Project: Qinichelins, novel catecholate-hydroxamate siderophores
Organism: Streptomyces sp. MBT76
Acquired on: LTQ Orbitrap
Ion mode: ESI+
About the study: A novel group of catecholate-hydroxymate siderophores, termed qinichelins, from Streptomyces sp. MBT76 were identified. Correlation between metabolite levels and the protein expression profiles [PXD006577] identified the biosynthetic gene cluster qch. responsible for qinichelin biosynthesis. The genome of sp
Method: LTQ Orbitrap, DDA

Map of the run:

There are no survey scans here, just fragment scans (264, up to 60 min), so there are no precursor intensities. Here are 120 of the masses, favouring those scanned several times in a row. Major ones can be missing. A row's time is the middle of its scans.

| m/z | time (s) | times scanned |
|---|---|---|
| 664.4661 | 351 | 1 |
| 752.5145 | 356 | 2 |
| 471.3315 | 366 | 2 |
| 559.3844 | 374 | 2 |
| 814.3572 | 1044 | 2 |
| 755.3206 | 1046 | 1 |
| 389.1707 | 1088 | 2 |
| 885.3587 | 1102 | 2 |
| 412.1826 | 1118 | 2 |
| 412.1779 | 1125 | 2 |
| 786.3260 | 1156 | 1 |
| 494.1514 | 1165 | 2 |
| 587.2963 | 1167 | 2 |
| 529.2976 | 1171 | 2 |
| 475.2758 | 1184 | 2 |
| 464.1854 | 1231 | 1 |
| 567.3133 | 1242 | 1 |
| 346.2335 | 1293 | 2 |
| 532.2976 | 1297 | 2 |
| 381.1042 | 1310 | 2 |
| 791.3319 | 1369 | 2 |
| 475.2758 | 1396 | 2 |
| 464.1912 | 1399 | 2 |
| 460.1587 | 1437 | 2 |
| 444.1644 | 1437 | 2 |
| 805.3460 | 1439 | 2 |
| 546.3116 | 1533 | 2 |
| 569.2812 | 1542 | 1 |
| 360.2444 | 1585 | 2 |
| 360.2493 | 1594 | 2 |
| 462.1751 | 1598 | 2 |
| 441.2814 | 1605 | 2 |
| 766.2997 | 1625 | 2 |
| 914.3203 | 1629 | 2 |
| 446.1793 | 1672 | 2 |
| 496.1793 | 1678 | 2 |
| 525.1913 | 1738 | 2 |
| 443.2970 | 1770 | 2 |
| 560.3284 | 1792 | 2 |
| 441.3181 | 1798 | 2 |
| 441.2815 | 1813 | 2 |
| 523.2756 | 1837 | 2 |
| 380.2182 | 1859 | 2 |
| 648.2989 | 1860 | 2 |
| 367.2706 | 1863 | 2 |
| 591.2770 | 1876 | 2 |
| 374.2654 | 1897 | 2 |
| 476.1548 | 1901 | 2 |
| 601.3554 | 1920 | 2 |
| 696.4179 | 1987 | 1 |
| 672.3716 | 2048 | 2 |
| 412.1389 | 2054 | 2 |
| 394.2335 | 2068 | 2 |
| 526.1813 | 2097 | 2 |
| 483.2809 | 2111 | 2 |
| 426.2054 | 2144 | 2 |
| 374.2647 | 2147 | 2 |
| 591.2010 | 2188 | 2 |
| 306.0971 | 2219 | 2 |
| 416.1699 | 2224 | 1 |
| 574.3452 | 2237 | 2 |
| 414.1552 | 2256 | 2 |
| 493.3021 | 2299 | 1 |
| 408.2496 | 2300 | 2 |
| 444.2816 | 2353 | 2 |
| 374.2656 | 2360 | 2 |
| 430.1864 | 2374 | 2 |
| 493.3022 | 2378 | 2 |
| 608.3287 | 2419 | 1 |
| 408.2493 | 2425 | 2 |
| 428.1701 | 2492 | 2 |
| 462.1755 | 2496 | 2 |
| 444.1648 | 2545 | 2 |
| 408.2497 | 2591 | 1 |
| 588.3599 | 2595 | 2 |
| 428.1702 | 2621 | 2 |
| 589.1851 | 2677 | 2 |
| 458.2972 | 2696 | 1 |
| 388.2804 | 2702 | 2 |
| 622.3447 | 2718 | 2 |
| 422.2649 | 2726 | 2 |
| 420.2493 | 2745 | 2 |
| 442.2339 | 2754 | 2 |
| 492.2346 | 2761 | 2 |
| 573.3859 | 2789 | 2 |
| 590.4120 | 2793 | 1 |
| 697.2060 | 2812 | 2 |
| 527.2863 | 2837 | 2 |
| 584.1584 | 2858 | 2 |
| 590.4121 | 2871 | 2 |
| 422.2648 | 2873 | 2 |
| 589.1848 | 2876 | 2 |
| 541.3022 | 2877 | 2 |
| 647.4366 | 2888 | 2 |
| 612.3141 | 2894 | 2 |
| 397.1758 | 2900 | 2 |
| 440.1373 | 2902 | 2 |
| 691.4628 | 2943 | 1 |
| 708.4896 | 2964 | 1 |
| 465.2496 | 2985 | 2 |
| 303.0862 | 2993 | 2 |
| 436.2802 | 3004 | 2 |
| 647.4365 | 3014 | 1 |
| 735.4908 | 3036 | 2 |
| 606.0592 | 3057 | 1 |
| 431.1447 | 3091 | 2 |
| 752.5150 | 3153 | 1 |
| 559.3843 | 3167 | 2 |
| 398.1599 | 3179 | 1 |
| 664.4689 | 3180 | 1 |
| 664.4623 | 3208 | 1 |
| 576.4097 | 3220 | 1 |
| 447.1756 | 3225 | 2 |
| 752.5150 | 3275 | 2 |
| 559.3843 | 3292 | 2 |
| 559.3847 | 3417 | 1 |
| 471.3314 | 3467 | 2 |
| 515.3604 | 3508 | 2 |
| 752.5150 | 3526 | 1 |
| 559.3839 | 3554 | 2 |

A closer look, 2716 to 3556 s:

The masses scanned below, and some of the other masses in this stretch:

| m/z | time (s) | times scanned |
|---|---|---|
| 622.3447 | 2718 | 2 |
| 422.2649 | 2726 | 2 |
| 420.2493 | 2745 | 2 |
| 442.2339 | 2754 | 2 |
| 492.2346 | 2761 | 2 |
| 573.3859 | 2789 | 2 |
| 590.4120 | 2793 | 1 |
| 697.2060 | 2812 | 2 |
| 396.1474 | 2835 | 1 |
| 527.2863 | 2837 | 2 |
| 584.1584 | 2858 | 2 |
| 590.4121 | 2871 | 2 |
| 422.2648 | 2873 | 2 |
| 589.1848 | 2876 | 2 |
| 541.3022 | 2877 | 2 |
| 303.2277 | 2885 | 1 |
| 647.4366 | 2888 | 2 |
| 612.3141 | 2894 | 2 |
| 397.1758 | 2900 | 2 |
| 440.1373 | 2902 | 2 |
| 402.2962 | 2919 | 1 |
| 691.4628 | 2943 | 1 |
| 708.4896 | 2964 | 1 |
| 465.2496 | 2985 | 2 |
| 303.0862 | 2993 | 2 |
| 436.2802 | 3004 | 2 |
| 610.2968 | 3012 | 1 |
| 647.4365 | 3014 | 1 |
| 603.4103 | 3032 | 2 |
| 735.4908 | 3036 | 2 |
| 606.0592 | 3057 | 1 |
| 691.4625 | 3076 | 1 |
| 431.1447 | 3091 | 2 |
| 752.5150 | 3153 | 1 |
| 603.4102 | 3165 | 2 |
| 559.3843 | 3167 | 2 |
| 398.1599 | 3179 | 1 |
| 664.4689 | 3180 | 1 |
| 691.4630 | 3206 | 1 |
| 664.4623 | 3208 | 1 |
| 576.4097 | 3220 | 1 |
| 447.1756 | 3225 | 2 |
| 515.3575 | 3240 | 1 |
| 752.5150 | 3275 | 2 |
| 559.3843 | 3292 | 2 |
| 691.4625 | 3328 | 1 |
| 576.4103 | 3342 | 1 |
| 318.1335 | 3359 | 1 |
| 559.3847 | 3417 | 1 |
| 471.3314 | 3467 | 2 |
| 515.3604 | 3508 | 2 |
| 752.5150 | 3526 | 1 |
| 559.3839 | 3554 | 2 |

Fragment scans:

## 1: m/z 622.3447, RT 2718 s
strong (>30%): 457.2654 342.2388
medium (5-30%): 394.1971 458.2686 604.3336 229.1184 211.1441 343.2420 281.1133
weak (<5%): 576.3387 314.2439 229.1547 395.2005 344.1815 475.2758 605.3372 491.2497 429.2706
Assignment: Likely formula C30H47N5O9 ([M+H]+, ion C30H48N5O9+).
Annotated peaks: 211.1441 C11H19N2O2+; 229.1184 C10H17N2O4+; 229.1547 C11H21N2O3+; 281.1133 C13H17N2O5+; 314.2439 C16H32N3O3+; 342.2388 C17H32N3O4+; 344.1815 C15H26N3O6+; 576.3387 C29H46N5O7+ (CH2O2 lost); 604.3336 C30H46N5O8+ (H2O lost)

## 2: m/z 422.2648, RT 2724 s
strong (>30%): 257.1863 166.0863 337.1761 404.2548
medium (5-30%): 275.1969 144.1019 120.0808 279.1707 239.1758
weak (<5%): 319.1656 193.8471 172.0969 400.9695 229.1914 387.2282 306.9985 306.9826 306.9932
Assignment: Likely formula C22H35N3O5 ([M+H]+, ion C22H36N3O5+).
Annotated peaks: 120.0808 C8H10N+; 144.1019 C7H14NO2+; 166.0863 C9H12NO2+; 172.0969 C8H14NO3+; 239.1758 C13H23N2O2+; 257.1863 C13H25N2O3+; 275.1969 C13H27N2O4+; 279.1707 C15H23N2O3+; 319.1656 C17H23N2O4+; 337.1761 C17H25N2O5+ (C5H11N lost); 404.2548 C22H34N3O4+ (H2O lost)

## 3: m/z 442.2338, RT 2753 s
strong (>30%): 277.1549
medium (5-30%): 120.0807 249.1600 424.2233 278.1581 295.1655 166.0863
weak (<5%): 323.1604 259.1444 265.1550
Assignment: Tentatively Phebestin, CC(C)C(NC(=O)C(O)C(N)Cc1ccccc1)C(=O)NC(Cc1ccccc1)C(=O)O or a related isomer (C24H31N3O5, [M+H]+).
Annotated peaks: 120.0807 C8H10N+; 166.0863 C9H12NO2+; 249.1600 C14H21N2O2+; 277.1549 C15H21N2O3+; 295.1655 C15H23N2O4+; 424.2233 C24H30N3O4+ (H2O lost)
Chance of each structure for C24H31N3O5 [M+H]+: 0.34 Phebestin, CC(C)C(NC(=O)C(O)C(N)Cc1ccccc1)C(=O)NC(Cc1ccccc1)C(=O)O; 0.66 something else

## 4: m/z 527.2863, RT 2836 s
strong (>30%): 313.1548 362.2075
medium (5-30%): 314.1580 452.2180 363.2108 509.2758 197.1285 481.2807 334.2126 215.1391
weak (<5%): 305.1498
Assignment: Likely formula C28H38N4O6 ([M+H]+, ion C28H39N4O6+).
Annotated peaks: 197.1285 C10H17N2O2+; 215.1391 C10H19N2O3+; 313.1548 C18H21N2O3+; 334.2126 C18H28N3O3+; 362.2075 C19H28N3O4+; 452.2180 C25H30N3O5+ (C3H9NO lost); 481.2807 C27H37N4O4+ (CH2O2 lost); 509.2758 C28H37N4O5+ (H2O lost)

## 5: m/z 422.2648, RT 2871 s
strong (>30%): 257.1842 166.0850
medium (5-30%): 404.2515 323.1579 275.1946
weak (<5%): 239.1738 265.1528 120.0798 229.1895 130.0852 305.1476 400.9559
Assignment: Likely formula C22H35N3O5 ([M+H]+, ion C22H36N3O5+).
Annotated peaks: 166.0850 C9H12NO2+; 239.1738 C13H23N2O2+; 257.1842 C13H25N2O3+; 265.1528 C14H21N2O3+; 275.1946 C13H27N2O4+; 323.1579 C16H23N2O5+ (C6H13N lost); 404.2515 C22H34N3O4+ (H2O lost)

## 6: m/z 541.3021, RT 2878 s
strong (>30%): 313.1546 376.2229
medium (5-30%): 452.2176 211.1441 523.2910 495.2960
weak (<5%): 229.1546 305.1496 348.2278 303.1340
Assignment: Likely formula C29H40N4O6 ([M+H]+, ion C29H41N4O6+).
Annotated peaks: 211.1441 C11H19N2O2+; 229.1546 C11H21N2O3+; 313.1546 C18H21N2O3+; 376.2229 C20H30N3O4+; 452.2176 C25H30N3O5+ (C4H11NO lost); 495.2960 C28H39N4O4+ (CH2O2 lost); 523.2910 C29H39N4O5+ (H2O lost)

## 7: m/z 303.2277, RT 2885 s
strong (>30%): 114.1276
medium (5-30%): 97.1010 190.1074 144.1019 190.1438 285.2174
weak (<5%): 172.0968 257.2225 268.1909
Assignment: Ion formula probably C15H31N2O4+.
Annotated peaks: 97.1010 C7H13+; 114.1276 C7H16N+; 144.1019 C7H14NO2+; 172.0968 C8H14NO3+; 190.1074 C8H16NO4+; 190.1438 C9H20NO3+; 285.2174 C15H29N2O3+ (H2O lost)

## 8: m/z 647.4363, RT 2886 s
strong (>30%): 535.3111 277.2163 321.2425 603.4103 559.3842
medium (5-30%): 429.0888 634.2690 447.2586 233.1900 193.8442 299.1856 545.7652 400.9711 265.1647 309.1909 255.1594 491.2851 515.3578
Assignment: Ion formula probably C34H63O11+.
Annotated peaks: 233.1900 C16H25O+; 255.1594 C14H23O4+; 265.1647 C12H25O6+; 277.2163 C18H29O2+; 299.1856 C16H27O5+; 309.1909 C14H29O7+; 321.2425 C20H33O3+; 447.2586 C22H39O9+; 491.2851 C24H43O10+; 515.3578 C28H51O8+; 535.3111 C26H47O11+; 559.3842 C30H55O9+ (C4H8O2 lost); 603.4103 C32H59O10+ (C2H4O lost)
Chance of each structure for C34H62O11 [M+H]+: 0.05 Oxtoxynol-10, CC(C)(C)CC(C)(C)c1ccc(OCCOCCOCCOCCOCCOCCOCCOCCOCCOCCO)cc1; 0.05 CC(C)(C)c1ccc(OCCOCCOCCOCCOCCOCCOCCOCCOCCOCCO)c(C(C)(C)C)c1; 0.90 something else

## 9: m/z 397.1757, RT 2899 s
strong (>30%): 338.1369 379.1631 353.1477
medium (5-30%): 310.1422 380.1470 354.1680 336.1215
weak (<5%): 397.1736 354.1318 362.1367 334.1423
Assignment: Likely formula C22H24N2O5 ([M+H]+, ion C22H25N2O5+).
Annotated peaks: 310.1422 C19H20NO3+ (C3H5NO2 lost); 336.1215 C20H18NO4+ (C2H7NO lost); 338.1369 C20H20NO4+ (C2H5NO lost); 353.1477 C20H21N2O4+ (C2H4O lost); 354.1680 C21H24NO4+ (HNCO lost); 379.1631 C22H23N2O4+ (H2O lost); 380.1470 C22H22NO5+ (NH3 lost); 397.1736 C22H25N2O5+ (precursor)

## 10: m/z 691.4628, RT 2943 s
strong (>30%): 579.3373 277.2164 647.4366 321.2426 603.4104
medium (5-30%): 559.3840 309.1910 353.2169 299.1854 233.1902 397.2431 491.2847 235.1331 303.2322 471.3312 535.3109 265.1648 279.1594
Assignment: Ion formula probably C36H67O12+.
Annotated peaks: 233.1902 C16H25O+; 235.1331 C14H19O3+; 265.1648 C12H25O6+; 277.2164 C18H29O2+; 279.1594 C16H23O4+; 299.1854 C16H27O5+; 303.2322 C20H31O2+; 309.1910 C14H29O7+; 321.2426 C20H33O3+; 353.2169 C16H33O8+; 397.2431 C18H37O9+; 471.3312 C26H47O7+; 491.2847 C24H43O10+; 535.3109 C26H47O11+; 559.3840 C30H55O9+; 579.3373 C28H51O12+; 603.4104 C32H59O10+ (C4H8O2 lost); 647.4366 C34H63O11+ (C2H4O lost)
Chance of each structure for C36H66O12 [M+H]+: 0.09 CCCCCCCCc1ccc(OCCOCCOCCOCCOCCOCCOCCOCCOCCOCCOCCO)cc1; 0.07 Octoxynol-11, CC(C)(C)CC(C)(C)c1ccc(OCCOCCOCCOCCOCCOCCOCCOCCOCCOCCOCCO)cc1; 0.84 something else

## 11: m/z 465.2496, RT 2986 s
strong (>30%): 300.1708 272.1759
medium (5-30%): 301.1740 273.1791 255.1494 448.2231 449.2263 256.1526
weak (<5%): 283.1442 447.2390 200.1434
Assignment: Tentatively CC(C)CC(NC(=O)C(N)Cc1c[nH]c2ccccc12)C(=O)NC(Cc1ccccc1)C(=O)O or a related isomer (C26H32N4O4, [M+H]+). Likely class: Polypeptides.
Annotated peaks: 255.1494 C16H19N2O+; 272.1759 C16H22N3O+; 283.1442 C17H19N2O2+; 300.1708 C17H22N3O2+; 448.2231 C26H30N3O4+ (NH3 lost)
Chance of each structure for C26H32N4O4 [M+H]+: 0.15 CC(C)CC(NC(=O)C(N)Cc1c[nH]c2ccccc12)C(=O)NC(Cc1ccccc1)C(=O)O; 0.08 CCC(C)C(NC(=O)C(N)Cc1c[nH]c2ccccc12)C(=O)NC(Cc1ccccc1)C(=O)O; 0.77 something else

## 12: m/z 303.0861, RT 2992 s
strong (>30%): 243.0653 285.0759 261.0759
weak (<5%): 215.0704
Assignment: Likely formula C16H14O6 ([M+H]+, ion C16H15O6+).
Annotated peaks: 243.0653 C14H11O4+ (C2H4O2 lost); 261.0759 C14H13O5+ (C2H2O lost); 285.0759 C16H13O5+ (H2O lost)

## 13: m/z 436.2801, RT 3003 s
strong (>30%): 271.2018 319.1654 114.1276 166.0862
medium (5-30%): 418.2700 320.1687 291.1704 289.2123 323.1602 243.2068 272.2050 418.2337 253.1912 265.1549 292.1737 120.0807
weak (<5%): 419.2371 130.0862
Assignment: Likely formula C23H37N3O5 ([M+H]+, ion C23H38N3O5+).
Annotated peaks: 114.1276 C7H16N+; 120.0807 C8H10N+; 166.0862 C9H12NO2+; 243.2068 C13H27N2O2+; 253.1912 C14H25N2O2+; 265.1549 C14H21N2O3+; 271.2018 C14H27N2O3+; 289.2123 C14H29N2O4+; 291.1704 C16H23N2O3+; 319.1654 C17H23N2O4+; 323.1602 C16H23N2O5+; 418.2700 C23H36N3O4+ (H2O lost)

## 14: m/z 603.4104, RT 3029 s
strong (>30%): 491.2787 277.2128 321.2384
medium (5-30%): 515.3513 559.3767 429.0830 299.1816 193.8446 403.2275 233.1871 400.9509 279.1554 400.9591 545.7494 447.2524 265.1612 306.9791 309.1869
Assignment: Ion formula probably C32H59O10+. This scan alone may not settle the call. Much of the strong signal is not assigned to this ion.

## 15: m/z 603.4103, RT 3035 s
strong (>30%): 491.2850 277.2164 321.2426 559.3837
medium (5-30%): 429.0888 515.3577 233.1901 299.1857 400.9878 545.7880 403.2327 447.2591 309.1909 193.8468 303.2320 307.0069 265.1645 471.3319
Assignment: Ion formula probably C32H59O10+.
Annotated peaks: 233.1901 C16H25O+; 265.1645 C12H25O6+; 277.2164 C18H29O2+; 299.1857 C16H27O5+; 303.2320 C20H31O2+; 309.1909 C14H29O7+; 321.2426 C20H33O3+; 403.2327 C20H35O8+; 447.2591 C22H39O9+; 471.3319 C26H47O7+; 491.2850 C24H43O10+; 515.3577 C28H51O8+ (C4H8O2 lost); 559.3837 C30H55O9+ (C2H4O lost)

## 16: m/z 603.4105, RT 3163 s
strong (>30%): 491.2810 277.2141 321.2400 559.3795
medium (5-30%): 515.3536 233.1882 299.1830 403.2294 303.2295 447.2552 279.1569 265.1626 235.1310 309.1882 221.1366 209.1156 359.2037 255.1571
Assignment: Ion formula probably C32H59O10+. This spectrum alone may not be enough to confirm it.
Annotated peaks: 209.1156 C12H17O3+; 221.1366 C10H21O5+; 233.1882 C16H25O+; 235.1310 C14H19O3+; 255.1571 C14H23O4+; 265.1626 C12H25O6+; 277.2141 C18H29O2+; 279.1569 C16H23O4+; 299.1830 C16H27O5+; 303.2295 C20H31O2+; 309.1882 C14H29O7+; 321.2400 C20H33O3+; 359.2037 C18H31O7+; 403.2294 C20H35O8+; 447.2552 C22H39O9+; 491.2810 C24H43O10+; 515.3536 C28H51O8+ (C4H8O2 lost); 559.3795 C30H55O9+ (C2H4O lost)
Chance of each structure for C32H58O10 [M+H]+: 0.17 Igepal CA, CC(C)(C)CC(C)(C)c1ccc(OCCOCCOCCOCCOCCOCCOCCOCCOCCO)cc1; 0.83 something else

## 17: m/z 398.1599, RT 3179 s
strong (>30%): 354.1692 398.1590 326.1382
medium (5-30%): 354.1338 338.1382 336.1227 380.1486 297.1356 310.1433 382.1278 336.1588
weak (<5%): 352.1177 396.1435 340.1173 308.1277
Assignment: Ion formula probably C22H24NO6+.
Annotated peaks: 310.1433 C19H20NO3+ (C3H4O3 lost); 326.1382 C19H20NO4+ (C3H4O2 lost); 336.1227 C20H18NO4+ (C2H6O2 lost); 336.1588 C21H22NO3+ (CH2O3 lost); 338.1382 C20H20NO4+ (C2H4O2 lost); 354.1338 C20H20NO5+ (C2H4O lost); 354.1692 C21H24NO4+ (CO2 lost); 380.1486 C22H22NO5+ (H2O lost); 382.1278 C21H20NO6+ (CH4 lost); 398.1590 C22H24NO6+ (precursor)

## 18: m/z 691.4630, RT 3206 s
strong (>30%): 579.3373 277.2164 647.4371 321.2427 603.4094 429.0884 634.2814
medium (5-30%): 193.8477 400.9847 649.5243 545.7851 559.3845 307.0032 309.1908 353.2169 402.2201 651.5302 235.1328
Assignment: Ion formula probably C36H67O12+.
Annotated peaks: 235.1328 C14H19O3+; 277.2164 C18H29O2+; 309.1908 C14H29O7+; 321.2427 C20H33O3+; 353.2169 C16H33O8+; 559.3845 C30H55O9+; 579.3373 C28H51O12+; 603.4094 C32H59O10+ (C4H8O2 lost); 647.4371 C34H63O11+ (C2H4O lost)

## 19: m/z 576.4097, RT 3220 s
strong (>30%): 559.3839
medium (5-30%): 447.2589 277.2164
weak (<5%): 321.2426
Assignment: Tentatively Anapoe-X-114, CC(C)(C)CC(C)(C)c1ccc(OCCOCCOCCOCCOCCOCCOCCOCCO)cc1 (C30H54O9, [M+NH4]+). Likely class: Benzene and substituted derivatives.
Annotated peaks: 277.2164 C18H29O2+; 447.2589 C22H39O9+; 559.3839 C30H55O9+ (NH3 lost)
Chance of each structure for C30H54O9 [M+NH4]+: 0.66 Anapoe-X-114, CC(C)(C)CC(C)(C)c1ccc(OCCOCCOCCOCCOCCOCCOCCOCCO)cc1; 0.34 something else

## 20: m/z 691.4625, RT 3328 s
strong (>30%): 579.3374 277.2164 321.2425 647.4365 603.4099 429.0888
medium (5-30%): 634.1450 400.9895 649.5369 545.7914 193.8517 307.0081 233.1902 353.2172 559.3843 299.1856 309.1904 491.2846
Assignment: Ion formula probably C36H67O12+.
Annotated peaks: 233.1902 C16H25O+; 277.2164 C18H29O2+; 299.1856 C16H27O5+; 309.1904 C14H29O7+; 321.2425 C20H33O3+; 353.2172 C16H33O8+; 491.2846 C24H43O10+; 559.3843 C30H55O9+; 579.3374 C28H51O12+; 603.4099 C32H59O10+ (C4H8O2 lost); 647.4365 C34H63O11+ (C2H4O lost)
Chance of each structure for C36H66O12 [M+H]+: 0.10 CCCCCCCCc1ccc(OCCOCCOCCOCCOCCOCCOCCOCCOCCOCCOCCO)cc1; 0.08 Octoxynol-11, CC(C)(C)CC(C)(C)c1ccc(OCCOCCOCCOCCOCCOCCOCCOCCOCCOCCOCCO)cc1; 0.82 something else

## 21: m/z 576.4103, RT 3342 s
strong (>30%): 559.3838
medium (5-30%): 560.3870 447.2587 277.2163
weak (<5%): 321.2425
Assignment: Tentatively Anapoe-X-114, CC(C)(C)CC(C)(C)c1ccc(OCCOCCOCCOCCOCCOCCOCCOCCO)cc1 (C30H54O9, [M+NH4]+). Likely class: Benzene and substituted derivatives.
Annotated peaks: 277.2163 C18H29O2+; 447.2587 C22H39O9+; 559.3838 C30H55O9+ (NH3 lost)
Chance of each structure for C30H54O9 [M+NH4]+: 0.62 Anapoe-X-114, CC(C)(C)CC(C)(C)c1ccc(OCCOCCOCCOCCOCCOCCOCCOCCO)cc1; 0.38 something else

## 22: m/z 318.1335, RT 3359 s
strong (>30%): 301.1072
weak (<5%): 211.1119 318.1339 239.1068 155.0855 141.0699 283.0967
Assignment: Ion formula probably C17H20NO5+.
Annotated peaks: 211.1119 C15H15O+; 301.1072 C17H17O5+ (NH3 lost); 318.1339 C17H20NO5+ (precursor)

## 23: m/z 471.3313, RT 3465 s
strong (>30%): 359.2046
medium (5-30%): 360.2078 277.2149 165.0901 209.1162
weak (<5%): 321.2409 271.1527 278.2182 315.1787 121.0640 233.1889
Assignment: Tentatively CC(C)(C)CC(C)(C)c1ccc(OCCOCCOCCOCCOCCOCCO)cc1 or a related isomer (C26H46O7, [M+H]+). Likely class: Benzene and substituted derivatives.
Annotated peaks: 165.0901 C10H13O2+; 209.1162 C12H17O3+; 271.1527 C14H23O5+; 277.2149 C18H29O2+; 321.2409 C20H33O3+; 359.2046 C18H31O7+
Chance of each structure for C26H46O7 [M+H]+: 0.35 CC(C)(C)CC(C)(C)c1ccc(OCCOCCOCCOCCOCCOCCO)cc1; 0.65 something else

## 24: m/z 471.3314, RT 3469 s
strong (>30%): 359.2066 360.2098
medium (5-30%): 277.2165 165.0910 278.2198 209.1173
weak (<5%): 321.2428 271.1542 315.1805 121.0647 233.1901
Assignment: Tentatively CC(C)(C)CC(C)(C)c1ccc(OCCOCCOCCOCCOCCOCCO)cc1 or a related isomer (C26H46O7, [M+H]+). Likely class: Benzene and substituted derivatives.
Annotated peaks: 165.0910 C10H13O2+; 209.1173 C12H17O3+; 271.1542 C14H23O5+; 277.2165 C18H29O2+; 321.2428 C20H33O3+; 359.2066 C18H31O7+
Chance of each structure for C26H46O7 [M+H]+: 0.35 CC(C)(C)CC(C)(C)c1ccc(OCCOCCOCCOCCOCCOCCO)cc1; 0.65 something else

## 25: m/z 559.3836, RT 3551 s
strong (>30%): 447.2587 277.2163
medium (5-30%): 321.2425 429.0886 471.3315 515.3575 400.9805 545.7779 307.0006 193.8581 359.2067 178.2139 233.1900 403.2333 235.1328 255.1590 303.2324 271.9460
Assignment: Likely formula C30H54O9 ([M+H]+, ion C30H55O9+). This scan alone may not settle the call.
Annotated peaks: 233.1900 C16H25O+; 235.1328 C14H19O3+; 255.1590 C14H23O4+; 277.2163 C18H29O2+; 303.2324 C20H31O2+; 321.2425 C20H33O3+; 359.2067 C18H31O7+; 403.2333 C20H35O8+; 447.2587 C22H39O9+; 471.3315 C26H47O7+ (C4H8O2 lost); 515.3575 C28H51O8+ (C2H4O lost)
Chance of each structure for C30H54O9 [M+H]+: 0.41 Anapoe-X-114, CC(C)(C)CC(C)(C)c1ccc(OCCOCCOCCOCCOCCOCCOCCOCCO)cc1; 0.59 something else

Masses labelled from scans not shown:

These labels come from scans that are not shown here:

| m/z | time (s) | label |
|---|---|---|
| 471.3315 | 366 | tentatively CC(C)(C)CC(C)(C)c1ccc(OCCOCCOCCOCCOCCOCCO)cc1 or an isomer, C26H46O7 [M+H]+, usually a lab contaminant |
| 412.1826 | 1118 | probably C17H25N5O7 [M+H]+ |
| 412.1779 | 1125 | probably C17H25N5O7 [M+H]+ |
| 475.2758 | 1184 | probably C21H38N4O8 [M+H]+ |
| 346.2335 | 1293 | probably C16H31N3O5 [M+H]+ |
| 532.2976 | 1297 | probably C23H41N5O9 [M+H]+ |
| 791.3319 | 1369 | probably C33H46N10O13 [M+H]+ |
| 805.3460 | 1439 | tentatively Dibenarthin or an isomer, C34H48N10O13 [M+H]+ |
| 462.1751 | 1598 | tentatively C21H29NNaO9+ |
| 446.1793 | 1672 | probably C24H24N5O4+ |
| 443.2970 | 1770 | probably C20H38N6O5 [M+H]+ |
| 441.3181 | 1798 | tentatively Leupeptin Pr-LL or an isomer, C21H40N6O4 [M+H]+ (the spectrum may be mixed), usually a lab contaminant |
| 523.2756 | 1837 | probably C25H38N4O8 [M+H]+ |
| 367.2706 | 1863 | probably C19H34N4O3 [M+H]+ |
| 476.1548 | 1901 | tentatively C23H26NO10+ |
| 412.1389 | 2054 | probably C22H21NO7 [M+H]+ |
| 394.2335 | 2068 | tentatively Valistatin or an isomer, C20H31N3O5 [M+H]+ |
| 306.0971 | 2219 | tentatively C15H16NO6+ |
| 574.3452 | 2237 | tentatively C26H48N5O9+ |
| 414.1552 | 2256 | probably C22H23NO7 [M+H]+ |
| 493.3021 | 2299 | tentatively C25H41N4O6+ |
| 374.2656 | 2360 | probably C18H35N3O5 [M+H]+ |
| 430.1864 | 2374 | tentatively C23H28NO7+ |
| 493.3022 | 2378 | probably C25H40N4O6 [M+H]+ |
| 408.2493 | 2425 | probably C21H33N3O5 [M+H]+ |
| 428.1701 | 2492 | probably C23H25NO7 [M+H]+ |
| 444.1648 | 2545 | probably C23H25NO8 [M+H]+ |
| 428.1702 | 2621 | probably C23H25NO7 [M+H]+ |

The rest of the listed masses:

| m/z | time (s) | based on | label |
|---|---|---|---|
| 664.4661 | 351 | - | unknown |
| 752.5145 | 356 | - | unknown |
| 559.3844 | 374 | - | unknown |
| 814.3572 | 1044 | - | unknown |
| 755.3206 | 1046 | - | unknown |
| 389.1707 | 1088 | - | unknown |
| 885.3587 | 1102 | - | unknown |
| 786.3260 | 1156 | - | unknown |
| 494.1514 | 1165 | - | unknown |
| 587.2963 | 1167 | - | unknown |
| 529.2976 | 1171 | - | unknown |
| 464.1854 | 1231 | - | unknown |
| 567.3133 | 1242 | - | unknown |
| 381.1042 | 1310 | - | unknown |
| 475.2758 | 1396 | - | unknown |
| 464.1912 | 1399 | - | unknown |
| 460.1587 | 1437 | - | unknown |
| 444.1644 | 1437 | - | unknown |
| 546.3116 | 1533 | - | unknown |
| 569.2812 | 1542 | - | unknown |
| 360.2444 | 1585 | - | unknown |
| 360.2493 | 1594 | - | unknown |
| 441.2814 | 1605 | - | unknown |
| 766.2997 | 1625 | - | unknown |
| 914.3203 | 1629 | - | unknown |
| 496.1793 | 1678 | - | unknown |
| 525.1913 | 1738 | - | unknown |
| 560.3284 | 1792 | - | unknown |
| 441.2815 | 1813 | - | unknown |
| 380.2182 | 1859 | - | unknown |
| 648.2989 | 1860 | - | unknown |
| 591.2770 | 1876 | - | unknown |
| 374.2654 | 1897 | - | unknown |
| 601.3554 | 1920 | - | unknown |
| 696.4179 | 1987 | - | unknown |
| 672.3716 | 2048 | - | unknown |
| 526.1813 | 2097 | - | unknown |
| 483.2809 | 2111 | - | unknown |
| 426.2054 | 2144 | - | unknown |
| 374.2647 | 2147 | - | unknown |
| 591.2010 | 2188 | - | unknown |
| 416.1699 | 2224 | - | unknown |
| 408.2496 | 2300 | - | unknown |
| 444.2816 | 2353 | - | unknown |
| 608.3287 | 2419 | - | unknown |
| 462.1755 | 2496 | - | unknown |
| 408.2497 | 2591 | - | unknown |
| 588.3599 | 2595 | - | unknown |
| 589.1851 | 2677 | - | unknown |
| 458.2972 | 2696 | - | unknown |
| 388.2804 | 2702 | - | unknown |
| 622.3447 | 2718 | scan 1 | probably C30H47N5O9 [M+H]+ |
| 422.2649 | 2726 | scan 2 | probably C22H35N3O5 [M+H]+ |
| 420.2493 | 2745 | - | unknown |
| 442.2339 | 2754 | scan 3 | tentatively Phebestin or an isomer, C24H31N3O5 [M+H]+ |
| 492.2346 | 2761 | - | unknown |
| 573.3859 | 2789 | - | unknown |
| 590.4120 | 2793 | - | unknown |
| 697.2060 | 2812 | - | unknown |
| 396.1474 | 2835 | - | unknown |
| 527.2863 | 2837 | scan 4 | probably C28H38N4O6 [M+H]+ |
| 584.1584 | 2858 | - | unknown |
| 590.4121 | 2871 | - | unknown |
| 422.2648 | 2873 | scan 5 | probably C22H35N3O5 [M+H]+ |
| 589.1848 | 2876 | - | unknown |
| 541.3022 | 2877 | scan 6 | probably C29H40N4O6 [M+H]+ |
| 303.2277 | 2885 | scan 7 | tentatively C15H31N2O4+ |
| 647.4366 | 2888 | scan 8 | tentatively C34H63O11+ |
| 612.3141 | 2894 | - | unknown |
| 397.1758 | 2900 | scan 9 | probably C22H24N2O5 [M+H]+ |
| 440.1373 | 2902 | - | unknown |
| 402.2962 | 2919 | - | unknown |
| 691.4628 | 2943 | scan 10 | tentatively C36H67O12+ |
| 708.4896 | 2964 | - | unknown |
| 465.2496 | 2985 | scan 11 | tentatively CC(C)CC(NC(=O)C(N)Cc1c[nH]c2ccccc12)C(=O)NC(Cc1ccccc1)C(=O)O or an isomer, C26H32N4O4 [M+H]+ |
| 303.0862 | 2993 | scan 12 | probably C16H14O6 [M+H]+ |
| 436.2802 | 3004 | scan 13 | probably C23H37N3O5 [M+H]+ |
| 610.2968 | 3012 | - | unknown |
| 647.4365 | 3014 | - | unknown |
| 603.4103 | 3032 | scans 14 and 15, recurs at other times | tentatively C32H59O10+ (the spectrum may be mixed) (perhaps background, or a peak's tail) |
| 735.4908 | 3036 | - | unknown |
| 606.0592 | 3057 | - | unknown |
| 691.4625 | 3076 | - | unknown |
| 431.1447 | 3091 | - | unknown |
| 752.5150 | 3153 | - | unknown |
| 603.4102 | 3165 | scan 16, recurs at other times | tentatively C32H59O10+ (perhaps background, or a peak's tail) |
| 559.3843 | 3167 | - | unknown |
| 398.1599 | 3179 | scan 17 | tentatively C22H24NO6+ |
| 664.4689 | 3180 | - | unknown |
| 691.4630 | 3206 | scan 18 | tentatively C36H67O12+ |
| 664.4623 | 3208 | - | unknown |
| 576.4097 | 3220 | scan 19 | tentatively Anapoe-X-114, C30H54O9 [M+NH4]+, usually a lab contaminant |
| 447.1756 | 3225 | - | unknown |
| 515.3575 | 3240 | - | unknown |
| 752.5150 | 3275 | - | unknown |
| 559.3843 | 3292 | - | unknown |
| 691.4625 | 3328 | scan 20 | tentatively C36H67O12+ |
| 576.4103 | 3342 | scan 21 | tentatively Anapoe-X-114, C30H54O9 [M+NH4]+, usually a lab contaminant |
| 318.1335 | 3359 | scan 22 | tentatively C17H20NO5+ |
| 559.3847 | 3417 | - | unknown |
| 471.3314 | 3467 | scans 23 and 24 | tentatively CC(C)(C)CC(C)(C)c1ccc(OCCOCCOCCOCCOCCOCCO)cc1 or an isomer, C26H46O7 [M+H]+, usually a lab contaminant |
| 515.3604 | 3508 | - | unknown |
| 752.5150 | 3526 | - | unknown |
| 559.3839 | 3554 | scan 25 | probably C30H54O9 [M+H]+ |